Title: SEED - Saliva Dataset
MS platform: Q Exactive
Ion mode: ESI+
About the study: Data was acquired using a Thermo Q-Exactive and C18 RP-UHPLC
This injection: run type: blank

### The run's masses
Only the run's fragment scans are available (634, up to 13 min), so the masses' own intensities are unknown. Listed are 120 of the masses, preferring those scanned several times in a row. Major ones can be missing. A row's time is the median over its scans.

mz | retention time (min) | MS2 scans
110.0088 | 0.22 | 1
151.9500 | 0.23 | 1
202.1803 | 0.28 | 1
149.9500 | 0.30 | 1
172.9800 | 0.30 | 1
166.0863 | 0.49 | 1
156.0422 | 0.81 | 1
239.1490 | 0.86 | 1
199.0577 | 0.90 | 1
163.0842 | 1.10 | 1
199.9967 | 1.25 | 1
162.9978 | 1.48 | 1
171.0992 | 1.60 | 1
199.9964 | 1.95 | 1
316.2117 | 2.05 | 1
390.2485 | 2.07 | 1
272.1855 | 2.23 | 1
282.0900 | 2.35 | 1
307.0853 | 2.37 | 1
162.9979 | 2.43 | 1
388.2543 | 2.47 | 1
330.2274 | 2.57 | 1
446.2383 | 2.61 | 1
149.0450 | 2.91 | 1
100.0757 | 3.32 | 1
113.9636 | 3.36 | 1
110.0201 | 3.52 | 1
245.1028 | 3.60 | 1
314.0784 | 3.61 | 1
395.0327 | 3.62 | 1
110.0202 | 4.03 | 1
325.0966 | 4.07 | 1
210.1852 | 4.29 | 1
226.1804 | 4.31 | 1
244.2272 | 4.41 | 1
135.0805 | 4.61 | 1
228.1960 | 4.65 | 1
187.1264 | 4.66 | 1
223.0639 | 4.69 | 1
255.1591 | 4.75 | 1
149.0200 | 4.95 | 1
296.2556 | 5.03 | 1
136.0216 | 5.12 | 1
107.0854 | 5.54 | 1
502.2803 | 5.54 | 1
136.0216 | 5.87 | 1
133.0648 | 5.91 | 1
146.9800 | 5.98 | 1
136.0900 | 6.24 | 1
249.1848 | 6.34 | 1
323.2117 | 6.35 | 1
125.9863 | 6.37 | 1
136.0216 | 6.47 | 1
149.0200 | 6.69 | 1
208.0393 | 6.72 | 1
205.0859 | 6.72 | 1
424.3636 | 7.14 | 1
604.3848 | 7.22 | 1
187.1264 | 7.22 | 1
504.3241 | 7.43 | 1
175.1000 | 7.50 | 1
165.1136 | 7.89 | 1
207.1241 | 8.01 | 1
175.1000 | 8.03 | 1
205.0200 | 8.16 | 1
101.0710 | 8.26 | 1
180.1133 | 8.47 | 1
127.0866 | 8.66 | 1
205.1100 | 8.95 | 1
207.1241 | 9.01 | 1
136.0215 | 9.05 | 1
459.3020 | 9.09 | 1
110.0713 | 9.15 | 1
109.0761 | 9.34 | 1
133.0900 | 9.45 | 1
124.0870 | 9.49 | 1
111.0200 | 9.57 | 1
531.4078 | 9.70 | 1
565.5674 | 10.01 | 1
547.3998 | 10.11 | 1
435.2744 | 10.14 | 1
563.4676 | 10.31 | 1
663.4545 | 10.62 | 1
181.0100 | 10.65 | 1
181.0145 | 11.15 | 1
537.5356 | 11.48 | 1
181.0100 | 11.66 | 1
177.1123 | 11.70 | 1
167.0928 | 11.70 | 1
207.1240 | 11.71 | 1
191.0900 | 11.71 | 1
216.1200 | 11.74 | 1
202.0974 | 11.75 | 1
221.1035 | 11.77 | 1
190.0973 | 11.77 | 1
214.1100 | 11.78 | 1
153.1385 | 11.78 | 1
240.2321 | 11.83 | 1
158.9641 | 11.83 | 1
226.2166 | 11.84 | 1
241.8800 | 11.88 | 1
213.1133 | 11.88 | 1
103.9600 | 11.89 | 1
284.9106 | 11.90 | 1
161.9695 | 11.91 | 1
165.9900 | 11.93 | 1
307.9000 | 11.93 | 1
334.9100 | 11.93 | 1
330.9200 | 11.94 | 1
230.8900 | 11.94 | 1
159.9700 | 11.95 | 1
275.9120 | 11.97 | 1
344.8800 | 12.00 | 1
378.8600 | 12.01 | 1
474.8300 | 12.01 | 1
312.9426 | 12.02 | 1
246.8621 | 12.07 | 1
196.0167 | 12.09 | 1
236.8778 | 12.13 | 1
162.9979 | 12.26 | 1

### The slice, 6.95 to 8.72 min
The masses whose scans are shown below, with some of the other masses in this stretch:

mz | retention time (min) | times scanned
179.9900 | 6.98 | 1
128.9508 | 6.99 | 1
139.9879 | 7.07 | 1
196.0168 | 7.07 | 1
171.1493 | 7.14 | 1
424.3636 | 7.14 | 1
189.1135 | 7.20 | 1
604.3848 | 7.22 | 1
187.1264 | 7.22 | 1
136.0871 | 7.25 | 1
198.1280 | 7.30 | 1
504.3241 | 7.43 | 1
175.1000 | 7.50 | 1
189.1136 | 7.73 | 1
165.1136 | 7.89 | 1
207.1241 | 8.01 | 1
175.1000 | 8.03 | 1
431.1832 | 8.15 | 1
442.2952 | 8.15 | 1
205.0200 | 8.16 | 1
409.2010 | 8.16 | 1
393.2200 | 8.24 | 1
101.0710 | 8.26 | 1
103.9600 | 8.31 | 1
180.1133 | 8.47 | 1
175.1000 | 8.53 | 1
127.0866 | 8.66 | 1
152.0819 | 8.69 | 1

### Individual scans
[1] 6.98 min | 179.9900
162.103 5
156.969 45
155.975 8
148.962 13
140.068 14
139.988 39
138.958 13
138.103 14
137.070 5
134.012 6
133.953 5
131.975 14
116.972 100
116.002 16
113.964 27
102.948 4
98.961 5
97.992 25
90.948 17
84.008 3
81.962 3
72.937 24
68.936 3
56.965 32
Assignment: Likely inorganic or metal-containing ion.

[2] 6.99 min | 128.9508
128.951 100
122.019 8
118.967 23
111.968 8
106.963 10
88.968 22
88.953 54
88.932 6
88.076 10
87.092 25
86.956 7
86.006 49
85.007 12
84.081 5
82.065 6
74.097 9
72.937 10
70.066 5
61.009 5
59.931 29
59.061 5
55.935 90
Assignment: Likely inorganic or metal-containing ion.

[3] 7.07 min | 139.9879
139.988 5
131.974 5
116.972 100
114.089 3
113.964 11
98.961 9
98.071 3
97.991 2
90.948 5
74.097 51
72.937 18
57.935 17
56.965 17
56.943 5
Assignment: Likely inorganic or metal-containing ion.

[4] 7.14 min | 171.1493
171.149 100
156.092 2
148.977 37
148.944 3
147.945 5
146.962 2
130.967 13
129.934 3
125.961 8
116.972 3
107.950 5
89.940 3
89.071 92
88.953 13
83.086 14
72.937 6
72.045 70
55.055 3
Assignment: Ion C9H19N2O+, likely [M+H]+ of C9H18N2O; structure open.
Structure candidates for C9H18N2O [M+H]+, most likely first:
- 3-Cyclohexyl-1,1-dimethylurea, CN(C)C(=O)NC1CCCCC1: 0.46
- something else: 0.54
Assigned peaks:
- m/z 72.045 C3H6NO+ loss of C6H13N
- m/z 83.086 C6H11+ loss of C3H8N2O
- m/z 89.071 C3H9N2O+ loss of C6H10
- m/z 171.149 C9H19N2O+ precursor

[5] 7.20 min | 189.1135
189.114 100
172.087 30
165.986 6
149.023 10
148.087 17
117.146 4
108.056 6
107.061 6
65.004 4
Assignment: Ion formula C10H13N4+; adduct and structure open.
Assigned peaks:
- m/z 107.061 C6H7N2+ loss of C4H6N2
- m/z 108.056 C5H6N3+ loss of C5H7N
- m/z 148.087 C8H10N3+ loss of C2H3N
- m/z 172.087 C10H10N3+ loss of NH3
- m/z 189.114 C10H13N4+ precursor

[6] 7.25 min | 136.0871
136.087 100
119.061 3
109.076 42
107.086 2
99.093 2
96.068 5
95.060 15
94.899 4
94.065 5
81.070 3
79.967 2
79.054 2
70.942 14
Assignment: Ion formula C7H10N3+; adduct and structure open.
Assigned peaks:
- m/z 79.054 C6H7+ loss of CH3N3
- m/z 81.070 C6H9+ loss of CHN3
- m/z 94.065 C6H8N+ loss of CH2N2
- m/z 95.060 C5H7N2+ loss of C2H3N
- m/z 109.076 C6H9N2+ loss of HCN
- m/z 119.061 C7H7N2+ loss of NH3
- m/z 136.087 C7H10N3+ precursor

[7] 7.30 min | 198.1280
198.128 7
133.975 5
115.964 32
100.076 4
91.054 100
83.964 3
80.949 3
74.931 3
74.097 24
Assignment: Ion formula C14H16N+; adduct and structure open. Likely class: Benzene and substituted derivatives.
Assigned peaks:
- m/z 91.054 C7H7+
- m/z 198.128 C14H16N+ precursor

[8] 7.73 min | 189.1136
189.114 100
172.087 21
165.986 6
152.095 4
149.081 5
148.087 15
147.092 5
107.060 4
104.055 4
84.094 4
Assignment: Ion formula C10H13N4+; adduct and structure open.
Assigned peaks:
- m/z 107.060 C6H7N2+ loss of C4H6N2
- m/z 147.092 C9H11N2+ loss of CH2N2
- m/z 148.087 C8H10N3+ loss of C2H3N
- m/z 149.081 C7H9N4+ loss of C3H4
- m/z 172.087 C10H10N3+ loss of NH3
- m/z 189.114 C10H13N4+ precursor

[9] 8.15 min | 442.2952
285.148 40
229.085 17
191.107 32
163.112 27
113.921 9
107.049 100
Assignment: Ion C27H40NO4+, likely [M+NH4]+ of C27H36O4; structure open. Likely class: Benzene and substituted derivatives.
Assigned peaks:
- m/z 107.049 C7H7O+
- m/z 163.112 C11H15O+
- m/z 191.107 C12H15O2+
- m/z 229.085 C14H13O3+
- m/z 285.148 C18H21O3+

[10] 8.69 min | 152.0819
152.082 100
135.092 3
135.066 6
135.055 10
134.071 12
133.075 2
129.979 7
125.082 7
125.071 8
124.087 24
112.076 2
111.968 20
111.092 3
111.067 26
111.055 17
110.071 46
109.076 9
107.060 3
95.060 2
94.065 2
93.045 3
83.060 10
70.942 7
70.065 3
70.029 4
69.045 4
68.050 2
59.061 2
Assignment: Ion formula C7H10N3O+; adduct and structure open.
Assigned peaks:
- m/z 59.061 C2H7N2+ loss of C5H3NO
- m/z 68.050 C4H6N+ loss of C3H4N2O
- m/z 69.045 C3H5N2+ loss of C4H5NO
- m/z 70.029 C3H4NO+ loss of C4H6N2
- m/z 70.065 C4H8N+ loss of C3H2N2O
- m/z 83.060 C4H7N2+ loss of C3H3NO
- m/z 93.045 C5H5N2+ loss of C2H5NO
- m/z 94.065 C6H8N+ loss of CH2N2O
- m/z 95.060 C5H7N2+ loss of C2H3NO
- m/z 107.060 C6H7N2+ loss of CH3NO
- m/z 109.076 C6H9N2+ loss of HNCO
- m/z 110.071 C5H8N3+ loss of C2H2O
- m/z 111.055 C5H7N2O+ loss of C2H3N
- m/z 112.076 C6H10NO+ loss of CN2
- m/z 124.087 C6H10N3+ loss of CO
- m/z 125.071 C6H9N2O+ loss of HCN
- m/z 134.071 C7H8N3+ loss of H2O
- m/z 135.055 C7H7N2O+ loss of NH3
- m/z 152.082 C7H10N3O+ precursor

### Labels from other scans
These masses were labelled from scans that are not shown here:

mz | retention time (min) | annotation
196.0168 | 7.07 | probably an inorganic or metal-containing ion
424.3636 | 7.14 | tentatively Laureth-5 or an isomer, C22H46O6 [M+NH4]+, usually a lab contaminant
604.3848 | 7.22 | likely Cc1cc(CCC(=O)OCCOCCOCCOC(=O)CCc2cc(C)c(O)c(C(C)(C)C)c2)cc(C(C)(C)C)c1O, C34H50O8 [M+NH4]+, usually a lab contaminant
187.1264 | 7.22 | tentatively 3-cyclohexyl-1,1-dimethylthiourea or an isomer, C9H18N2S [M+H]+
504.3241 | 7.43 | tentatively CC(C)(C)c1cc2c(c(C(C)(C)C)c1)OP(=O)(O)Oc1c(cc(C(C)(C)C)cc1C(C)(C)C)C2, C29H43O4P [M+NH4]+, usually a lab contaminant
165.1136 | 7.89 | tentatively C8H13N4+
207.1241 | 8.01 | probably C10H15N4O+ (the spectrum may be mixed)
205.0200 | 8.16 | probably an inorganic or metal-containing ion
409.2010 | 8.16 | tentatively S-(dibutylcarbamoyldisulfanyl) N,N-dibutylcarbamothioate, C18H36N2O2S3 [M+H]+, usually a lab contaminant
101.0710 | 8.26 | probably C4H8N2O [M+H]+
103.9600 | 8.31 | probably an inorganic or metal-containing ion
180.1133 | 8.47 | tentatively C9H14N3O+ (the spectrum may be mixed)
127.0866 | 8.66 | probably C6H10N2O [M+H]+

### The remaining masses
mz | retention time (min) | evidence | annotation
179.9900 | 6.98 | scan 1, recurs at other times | probably an inorganic or metal-containing ion (perhaps background, or a peak's tail)
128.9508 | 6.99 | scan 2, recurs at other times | probably an inorganic or metal-containing ion (perhaps background, or a peak's tail)
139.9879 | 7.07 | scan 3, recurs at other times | probably an inorganic or metal-containing ion (perhaps background, or a peak's tail)
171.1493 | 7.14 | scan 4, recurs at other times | probably C9H18N2O [M+H]+ (perhaps background, or a peak's tail)
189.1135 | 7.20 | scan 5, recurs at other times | C10H13N4+ (perhaps background, or a peak's tail)
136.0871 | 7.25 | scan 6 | C7H10N3+
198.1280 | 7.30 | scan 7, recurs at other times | C14H16N+ (perhaps background, or a peak's tail)
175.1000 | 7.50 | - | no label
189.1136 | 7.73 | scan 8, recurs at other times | C10H13N4+ (perhaps background, or a peak's tail)
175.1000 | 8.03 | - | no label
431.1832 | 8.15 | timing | probably [M+Na]+ of the molecule that gives 409.2010 (C18H36N2O2S3), usually a lab contaminant
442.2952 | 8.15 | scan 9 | probably C27H36O4 [M+NH4]+
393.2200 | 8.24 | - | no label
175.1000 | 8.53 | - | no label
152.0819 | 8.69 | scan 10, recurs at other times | C7H10N3O+ (perhaps background, or a peak's tail)

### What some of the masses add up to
- At 8.16 min, 2 masses probably come from one molecule, tentatively S-(dibutylcarbamoyldisulfanyl) N,N-dibutylcarbamothioate (C18H36N2O2S3), usually a lab contaminant: 409.2010 [M+H]+ and 431.1832 [M+Na]+.